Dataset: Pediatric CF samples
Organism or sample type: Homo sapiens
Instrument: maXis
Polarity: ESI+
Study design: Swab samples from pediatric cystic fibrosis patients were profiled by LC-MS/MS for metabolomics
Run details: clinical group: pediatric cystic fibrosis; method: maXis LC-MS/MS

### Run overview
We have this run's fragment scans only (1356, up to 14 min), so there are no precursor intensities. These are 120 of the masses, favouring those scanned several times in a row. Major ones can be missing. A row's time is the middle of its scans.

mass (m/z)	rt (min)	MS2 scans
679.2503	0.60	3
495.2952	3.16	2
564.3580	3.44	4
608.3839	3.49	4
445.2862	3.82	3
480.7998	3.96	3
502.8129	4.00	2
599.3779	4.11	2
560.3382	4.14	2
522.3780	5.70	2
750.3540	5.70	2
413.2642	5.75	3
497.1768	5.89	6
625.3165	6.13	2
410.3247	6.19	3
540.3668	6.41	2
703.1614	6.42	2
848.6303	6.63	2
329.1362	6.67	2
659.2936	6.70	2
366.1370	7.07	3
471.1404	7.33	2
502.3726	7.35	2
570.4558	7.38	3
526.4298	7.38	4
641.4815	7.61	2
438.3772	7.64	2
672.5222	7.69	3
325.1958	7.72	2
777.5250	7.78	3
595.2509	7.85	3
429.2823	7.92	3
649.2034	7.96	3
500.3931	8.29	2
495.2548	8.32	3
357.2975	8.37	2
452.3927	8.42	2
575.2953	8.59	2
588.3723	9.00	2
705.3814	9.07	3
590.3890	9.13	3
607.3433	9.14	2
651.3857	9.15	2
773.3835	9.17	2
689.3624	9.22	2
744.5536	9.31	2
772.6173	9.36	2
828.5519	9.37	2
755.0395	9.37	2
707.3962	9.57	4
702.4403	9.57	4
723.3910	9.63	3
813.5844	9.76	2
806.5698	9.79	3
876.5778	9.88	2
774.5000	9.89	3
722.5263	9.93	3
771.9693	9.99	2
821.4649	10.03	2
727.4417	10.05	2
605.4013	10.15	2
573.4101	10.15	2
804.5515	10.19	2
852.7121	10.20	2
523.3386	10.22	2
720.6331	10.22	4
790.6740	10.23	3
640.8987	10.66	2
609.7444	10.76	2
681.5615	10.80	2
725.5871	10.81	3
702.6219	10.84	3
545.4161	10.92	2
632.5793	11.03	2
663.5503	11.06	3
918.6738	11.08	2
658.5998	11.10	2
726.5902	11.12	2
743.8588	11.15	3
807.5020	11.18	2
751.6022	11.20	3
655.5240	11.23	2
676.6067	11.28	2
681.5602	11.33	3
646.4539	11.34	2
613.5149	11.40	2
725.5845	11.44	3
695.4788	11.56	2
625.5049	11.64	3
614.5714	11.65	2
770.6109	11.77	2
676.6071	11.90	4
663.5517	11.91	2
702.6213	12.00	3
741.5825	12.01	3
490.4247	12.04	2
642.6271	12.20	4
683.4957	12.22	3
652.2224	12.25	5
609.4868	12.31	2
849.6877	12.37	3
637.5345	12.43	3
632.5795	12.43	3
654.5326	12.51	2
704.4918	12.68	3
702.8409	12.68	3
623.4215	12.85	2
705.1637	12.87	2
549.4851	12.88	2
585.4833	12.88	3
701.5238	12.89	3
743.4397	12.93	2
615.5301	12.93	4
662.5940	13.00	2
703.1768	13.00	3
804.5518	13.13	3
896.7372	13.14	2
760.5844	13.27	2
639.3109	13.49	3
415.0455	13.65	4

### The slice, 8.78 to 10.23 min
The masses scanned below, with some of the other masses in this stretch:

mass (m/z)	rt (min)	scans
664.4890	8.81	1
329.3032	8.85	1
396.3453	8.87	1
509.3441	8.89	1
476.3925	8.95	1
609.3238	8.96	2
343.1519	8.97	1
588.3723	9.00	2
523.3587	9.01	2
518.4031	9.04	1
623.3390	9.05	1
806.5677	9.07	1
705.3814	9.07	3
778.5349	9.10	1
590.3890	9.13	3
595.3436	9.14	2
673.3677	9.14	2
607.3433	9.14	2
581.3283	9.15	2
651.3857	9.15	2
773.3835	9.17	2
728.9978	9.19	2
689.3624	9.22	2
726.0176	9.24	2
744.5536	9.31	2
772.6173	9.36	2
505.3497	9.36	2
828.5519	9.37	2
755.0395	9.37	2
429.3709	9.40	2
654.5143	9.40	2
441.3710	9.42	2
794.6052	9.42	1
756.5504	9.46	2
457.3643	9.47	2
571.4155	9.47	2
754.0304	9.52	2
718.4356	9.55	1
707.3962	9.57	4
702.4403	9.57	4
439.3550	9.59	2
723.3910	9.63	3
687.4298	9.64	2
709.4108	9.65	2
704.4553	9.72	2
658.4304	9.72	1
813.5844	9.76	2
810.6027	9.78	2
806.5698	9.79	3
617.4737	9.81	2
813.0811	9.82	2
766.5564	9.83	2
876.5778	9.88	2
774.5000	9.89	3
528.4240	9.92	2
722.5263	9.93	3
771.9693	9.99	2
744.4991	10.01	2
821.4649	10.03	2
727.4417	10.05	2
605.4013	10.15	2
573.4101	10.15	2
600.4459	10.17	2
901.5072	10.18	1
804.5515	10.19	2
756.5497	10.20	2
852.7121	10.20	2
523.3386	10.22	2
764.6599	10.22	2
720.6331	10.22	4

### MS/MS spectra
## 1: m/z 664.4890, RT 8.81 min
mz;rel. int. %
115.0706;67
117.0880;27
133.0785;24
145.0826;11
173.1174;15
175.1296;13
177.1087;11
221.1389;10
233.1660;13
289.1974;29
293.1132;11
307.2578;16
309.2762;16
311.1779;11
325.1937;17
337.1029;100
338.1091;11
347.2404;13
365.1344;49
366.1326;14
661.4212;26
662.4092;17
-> Ion formula probably C35H71NO8P+. This scan alone may not settle the call.

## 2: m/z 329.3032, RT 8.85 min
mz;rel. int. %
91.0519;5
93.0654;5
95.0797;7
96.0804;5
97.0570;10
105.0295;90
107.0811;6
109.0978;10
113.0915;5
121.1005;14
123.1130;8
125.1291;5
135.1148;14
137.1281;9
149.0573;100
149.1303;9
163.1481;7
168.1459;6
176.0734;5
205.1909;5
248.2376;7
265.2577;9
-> Low-mass fragments fit 121.1005 C9H13+, 107.0811 C3H11N2O2+, 96.0804 C6H10N+. No confident formula. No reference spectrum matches.

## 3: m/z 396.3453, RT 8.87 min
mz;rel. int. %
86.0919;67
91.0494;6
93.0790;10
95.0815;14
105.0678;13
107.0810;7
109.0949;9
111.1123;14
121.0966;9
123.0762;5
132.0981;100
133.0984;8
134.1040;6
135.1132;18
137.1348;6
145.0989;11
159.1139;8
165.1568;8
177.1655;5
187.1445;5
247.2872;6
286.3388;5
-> Ion formula C24H46NO3+; adduct and structure open. Some main peaks are unassigned, so the spectrum may be mixed.

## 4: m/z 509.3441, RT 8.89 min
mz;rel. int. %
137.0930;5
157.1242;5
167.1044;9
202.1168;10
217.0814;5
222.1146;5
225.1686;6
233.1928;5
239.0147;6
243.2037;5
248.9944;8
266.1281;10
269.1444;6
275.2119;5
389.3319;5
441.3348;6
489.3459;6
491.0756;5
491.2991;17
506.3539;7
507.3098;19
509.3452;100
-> Ion formula probably C27H50NaO7+. This ion alone may not settle the call.

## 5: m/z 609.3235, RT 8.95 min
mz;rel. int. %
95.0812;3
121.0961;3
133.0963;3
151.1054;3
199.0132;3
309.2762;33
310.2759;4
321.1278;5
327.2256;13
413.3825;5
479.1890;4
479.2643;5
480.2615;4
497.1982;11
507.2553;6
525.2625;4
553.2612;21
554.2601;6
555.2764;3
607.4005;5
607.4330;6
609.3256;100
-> Mass differences fit C4H8 to 553.2612. Low-mass fragments fit 133.0963 C5H13N2O2+, 121.0961 C4H13N2O2+. No confident formula. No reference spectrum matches.

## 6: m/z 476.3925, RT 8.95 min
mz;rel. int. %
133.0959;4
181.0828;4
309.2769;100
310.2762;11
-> Ion C26H54NO6+, likely [M+NH4]+ of C26H50O6; structure open. Some main peaks are unassigned, so the spectrum may be mixed.

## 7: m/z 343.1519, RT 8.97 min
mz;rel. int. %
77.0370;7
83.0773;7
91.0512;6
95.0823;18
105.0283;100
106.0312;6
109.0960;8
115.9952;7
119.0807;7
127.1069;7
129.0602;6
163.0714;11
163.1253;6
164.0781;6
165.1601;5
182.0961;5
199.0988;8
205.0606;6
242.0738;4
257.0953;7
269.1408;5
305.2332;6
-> Ion formula probably C20H23O5+. Some main peaks are unassigned, so the spectrum may be mixed.

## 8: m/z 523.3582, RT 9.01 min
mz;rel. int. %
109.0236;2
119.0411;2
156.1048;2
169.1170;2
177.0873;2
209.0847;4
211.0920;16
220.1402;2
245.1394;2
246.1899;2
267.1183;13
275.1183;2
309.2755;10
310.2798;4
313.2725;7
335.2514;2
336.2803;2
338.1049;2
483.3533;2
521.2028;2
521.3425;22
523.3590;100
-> Ion formula probably C28H52NaO7+. This scan alone may not settle the call.

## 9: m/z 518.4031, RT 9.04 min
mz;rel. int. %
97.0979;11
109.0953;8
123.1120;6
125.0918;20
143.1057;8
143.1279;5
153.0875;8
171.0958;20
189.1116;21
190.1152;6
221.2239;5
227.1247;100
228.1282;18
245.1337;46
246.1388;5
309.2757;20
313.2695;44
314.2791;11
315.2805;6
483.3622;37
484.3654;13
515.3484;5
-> Ion formula probably C28H56NO7+. This scan alone may not settle the call. Some main peaks are unassigned, so the spectrum may be mixed.

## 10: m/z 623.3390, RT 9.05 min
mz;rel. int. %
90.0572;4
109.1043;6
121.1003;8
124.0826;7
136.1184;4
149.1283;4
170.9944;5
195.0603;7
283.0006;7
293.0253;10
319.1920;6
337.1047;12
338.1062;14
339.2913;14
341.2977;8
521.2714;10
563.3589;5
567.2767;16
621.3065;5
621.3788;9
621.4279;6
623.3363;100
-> Mass differences fit C4H8 to 567.2767. Low-mass fragments fit 149.1283 C6H17N2O2+, 121.1003 C9H13+. No confident formula. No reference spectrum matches.

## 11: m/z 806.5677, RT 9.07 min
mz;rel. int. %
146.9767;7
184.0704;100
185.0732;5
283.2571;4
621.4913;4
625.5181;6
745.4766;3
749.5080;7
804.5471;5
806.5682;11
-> Ion formula C46H81NO8P+; adduct and structure open. This scan alone may not settle the call.

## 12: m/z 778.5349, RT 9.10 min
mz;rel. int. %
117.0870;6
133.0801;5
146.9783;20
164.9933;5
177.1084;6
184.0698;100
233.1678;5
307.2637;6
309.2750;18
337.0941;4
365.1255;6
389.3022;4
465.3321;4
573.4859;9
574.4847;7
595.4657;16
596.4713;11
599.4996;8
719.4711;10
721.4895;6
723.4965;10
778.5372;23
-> Ion formula C44H77NO8P+; adduct and structure open.

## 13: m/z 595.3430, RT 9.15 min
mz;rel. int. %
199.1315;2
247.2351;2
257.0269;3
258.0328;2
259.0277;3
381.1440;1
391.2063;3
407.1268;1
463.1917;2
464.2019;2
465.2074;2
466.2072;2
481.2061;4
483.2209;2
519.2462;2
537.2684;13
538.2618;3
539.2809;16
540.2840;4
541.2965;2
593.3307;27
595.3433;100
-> Ion formula probably C30H52NaO10+.

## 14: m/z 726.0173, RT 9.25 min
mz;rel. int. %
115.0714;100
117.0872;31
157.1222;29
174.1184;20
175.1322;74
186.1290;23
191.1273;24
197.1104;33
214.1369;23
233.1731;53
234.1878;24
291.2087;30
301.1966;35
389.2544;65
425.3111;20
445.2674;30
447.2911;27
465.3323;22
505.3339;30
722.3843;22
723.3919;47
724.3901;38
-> Low-mass fragments fit 157.1222 C9H17O2+. No confident formula. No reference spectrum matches.

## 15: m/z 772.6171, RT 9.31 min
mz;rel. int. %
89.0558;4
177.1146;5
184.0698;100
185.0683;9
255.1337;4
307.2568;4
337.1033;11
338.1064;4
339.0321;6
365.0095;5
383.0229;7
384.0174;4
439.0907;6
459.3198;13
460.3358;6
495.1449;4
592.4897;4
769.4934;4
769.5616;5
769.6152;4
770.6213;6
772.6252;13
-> Ion formula probably C44H87NO7P+.

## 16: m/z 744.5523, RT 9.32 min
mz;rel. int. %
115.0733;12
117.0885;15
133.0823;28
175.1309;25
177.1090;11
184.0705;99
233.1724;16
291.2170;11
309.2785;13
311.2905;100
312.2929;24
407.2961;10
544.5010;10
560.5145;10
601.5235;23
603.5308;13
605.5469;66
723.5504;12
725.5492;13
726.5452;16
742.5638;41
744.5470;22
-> Ion formula probably C41H79NO8P+. This scan alone may not settle the call.

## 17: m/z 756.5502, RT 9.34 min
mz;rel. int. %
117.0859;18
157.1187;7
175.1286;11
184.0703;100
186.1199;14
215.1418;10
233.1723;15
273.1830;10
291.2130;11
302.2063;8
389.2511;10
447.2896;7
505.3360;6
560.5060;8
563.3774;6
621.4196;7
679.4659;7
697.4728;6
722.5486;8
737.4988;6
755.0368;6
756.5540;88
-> Ion formula probably C42H79NO8P+. This scan alone may not settle the call.

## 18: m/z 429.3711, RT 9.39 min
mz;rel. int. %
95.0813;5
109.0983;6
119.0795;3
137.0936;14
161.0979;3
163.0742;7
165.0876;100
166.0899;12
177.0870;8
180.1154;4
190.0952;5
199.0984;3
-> Ion formula C29H49O2+; adduct and structure open. This scan alone may not settle the call. Some main peaks are unassigned, so the spectrum may be mixed.

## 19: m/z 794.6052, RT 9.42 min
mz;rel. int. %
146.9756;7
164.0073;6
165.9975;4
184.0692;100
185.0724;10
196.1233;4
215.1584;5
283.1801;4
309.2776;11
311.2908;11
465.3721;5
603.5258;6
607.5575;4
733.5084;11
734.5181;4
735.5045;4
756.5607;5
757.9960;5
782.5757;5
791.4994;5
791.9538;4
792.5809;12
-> Ion formula C44H86NNaO7P+; adduct and structure open. (p = 0.93). Class: Glycerophospholipids. This ion alone may not settle the call.
Peaks:
- m/z 164.0073 C2H8NNaO4P+
- m/z 309.2776 C20H37O2+

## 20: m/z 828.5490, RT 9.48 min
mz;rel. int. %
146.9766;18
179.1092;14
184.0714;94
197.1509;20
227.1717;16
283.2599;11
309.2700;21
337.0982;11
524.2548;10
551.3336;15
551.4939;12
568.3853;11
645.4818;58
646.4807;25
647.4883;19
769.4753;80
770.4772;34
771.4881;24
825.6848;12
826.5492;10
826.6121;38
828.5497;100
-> Ion formula probably C46H80NNaO8P+.

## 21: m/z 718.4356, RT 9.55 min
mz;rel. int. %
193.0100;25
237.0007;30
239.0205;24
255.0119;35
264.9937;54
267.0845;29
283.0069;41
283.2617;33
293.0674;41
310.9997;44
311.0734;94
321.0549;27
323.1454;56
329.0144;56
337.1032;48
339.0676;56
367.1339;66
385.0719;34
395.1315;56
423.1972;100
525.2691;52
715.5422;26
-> Ion formula probably C36H64NO13+. This ion alone may not settle the call.

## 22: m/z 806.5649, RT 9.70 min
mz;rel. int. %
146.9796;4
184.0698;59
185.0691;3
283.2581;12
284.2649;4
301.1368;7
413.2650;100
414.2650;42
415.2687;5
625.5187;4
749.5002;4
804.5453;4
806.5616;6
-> Ion formula probably C46H81NO8P+. (p = 0.85). Class: Glycerophospholipids.
Peaks:
- m/z 413.2650 C19H42O7P+
- m/z 625.5187 C41H69O4+
- m/z 806.5616 C46H81NO8P+ precursor

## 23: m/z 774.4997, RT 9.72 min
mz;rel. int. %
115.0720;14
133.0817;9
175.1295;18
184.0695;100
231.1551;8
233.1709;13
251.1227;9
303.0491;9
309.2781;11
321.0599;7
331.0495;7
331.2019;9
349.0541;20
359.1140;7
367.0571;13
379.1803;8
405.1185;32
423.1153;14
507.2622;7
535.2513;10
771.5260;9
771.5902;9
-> Ion formula probably C44H73NO8P+. This scan alone may not settle the call.

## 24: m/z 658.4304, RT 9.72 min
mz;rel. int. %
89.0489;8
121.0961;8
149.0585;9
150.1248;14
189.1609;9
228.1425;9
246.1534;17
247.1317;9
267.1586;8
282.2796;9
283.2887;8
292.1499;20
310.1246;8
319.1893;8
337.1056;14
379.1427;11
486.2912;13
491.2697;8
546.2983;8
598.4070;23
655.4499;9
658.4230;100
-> Low-mass fragments fit 121.0961 C4H13N2O2+. No confident formula. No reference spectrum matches.

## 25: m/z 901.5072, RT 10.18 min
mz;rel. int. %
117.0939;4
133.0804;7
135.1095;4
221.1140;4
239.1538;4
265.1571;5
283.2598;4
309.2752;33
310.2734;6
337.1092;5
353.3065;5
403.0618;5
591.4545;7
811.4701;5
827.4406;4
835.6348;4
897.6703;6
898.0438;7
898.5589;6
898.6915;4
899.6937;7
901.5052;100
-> No confident formula. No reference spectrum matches.

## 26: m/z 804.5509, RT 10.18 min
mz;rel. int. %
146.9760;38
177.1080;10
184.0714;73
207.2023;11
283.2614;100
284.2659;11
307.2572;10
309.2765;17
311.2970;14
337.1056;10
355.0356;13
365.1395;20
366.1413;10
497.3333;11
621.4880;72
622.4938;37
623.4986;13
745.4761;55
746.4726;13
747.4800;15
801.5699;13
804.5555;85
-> Ion C46H79NO8P+, likely [M+H]+ of C46H78NO8P; structure open. (p = 0.75). Class: Glycerophospholipids.
Peaks:
- m/z 283.2614 C18H35O2+
- m/z 309.2765 C20H37O2+
- m/z 337.1056 C20H17O5+
- m/z 621.4880 C41H65O4+
- m/z 745.4761 C43H70O8P+ (C3H9N lost)
- m/z 746.4726 C42H69NO8P+ (C4H10 lost)
- m/z 804.5555 C46H79NO8P+ precursor

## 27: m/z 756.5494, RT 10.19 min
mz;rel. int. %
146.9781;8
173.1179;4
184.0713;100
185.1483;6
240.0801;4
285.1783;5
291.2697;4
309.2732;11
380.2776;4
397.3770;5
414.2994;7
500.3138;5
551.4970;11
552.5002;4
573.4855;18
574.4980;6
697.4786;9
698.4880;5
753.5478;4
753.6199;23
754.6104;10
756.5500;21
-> Ion formula probably C42H79NO8P+.

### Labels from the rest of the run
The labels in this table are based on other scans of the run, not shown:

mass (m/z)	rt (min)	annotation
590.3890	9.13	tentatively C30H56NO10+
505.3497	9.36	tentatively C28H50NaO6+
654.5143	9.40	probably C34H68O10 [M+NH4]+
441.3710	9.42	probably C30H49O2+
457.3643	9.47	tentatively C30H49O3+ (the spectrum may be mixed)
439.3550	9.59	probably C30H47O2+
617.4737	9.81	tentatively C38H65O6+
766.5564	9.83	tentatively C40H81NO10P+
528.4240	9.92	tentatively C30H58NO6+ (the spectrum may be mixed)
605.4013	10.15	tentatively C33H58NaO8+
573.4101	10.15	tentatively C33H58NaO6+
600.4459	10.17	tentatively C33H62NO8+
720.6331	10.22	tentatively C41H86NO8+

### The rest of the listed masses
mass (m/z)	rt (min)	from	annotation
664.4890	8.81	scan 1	tentatively C35H71NO8P+
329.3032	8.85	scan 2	unlabelled
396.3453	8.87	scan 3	probably C24H46NO3+ (the spectrum may be mixed)
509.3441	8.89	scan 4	tentatively C27H50NaO7+
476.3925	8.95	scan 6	probably C26H50O6 [M+NH4]+ (the spectrum may be mixed)
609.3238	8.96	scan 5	unlabelled
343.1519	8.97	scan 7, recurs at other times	tentatively C20H23O5+ (the spectrum may be mixed) (perhaps background, or a peak's tail)
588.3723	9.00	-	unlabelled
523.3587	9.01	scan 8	tentatively C28H52NaO7+
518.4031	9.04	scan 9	tentatively C28H56NO7+ (the spectrum may be mixed)
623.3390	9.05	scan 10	unlabelled
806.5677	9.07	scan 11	probably C46H81NO8P+
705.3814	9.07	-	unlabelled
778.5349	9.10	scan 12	probably C44H77NO8P+
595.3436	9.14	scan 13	tentatively C30H52NaO10+
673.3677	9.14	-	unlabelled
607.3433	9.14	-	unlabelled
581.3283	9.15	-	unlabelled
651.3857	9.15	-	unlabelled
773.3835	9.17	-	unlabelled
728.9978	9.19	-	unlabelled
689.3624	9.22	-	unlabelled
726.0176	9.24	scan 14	unlabelled
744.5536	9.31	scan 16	tentatively C41H79NO8P+
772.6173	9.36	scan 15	tentatively C44H87NO7P+
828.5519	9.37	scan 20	tentatively C46H80NNaO8P+
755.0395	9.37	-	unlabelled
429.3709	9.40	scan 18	probably C29H49O2+ (the spectrum may be mixed)
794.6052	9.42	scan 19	probably C44H86NNaO7P+
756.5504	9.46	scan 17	tentatively C42H79NO8P+
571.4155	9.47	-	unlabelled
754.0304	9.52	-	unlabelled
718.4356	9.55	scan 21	tentatively C36H64NO13+
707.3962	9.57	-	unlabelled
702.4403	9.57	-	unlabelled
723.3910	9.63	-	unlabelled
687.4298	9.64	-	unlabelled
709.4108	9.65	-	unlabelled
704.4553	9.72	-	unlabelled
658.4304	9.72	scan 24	unlabelled
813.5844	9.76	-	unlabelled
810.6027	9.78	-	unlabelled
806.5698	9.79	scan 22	tentatively C46H81NO8P+
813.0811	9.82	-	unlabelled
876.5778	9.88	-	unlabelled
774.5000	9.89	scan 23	tentatively C44H73NO8P+
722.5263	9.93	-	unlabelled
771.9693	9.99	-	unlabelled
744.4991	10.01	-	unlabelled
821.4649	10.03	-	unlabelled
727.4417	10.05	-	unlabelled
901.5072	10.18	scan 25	unlabelled
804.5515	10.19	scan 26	probably C46H78NO8P [M+H]+
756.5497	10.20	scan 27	tentatively C42H79NO8P+
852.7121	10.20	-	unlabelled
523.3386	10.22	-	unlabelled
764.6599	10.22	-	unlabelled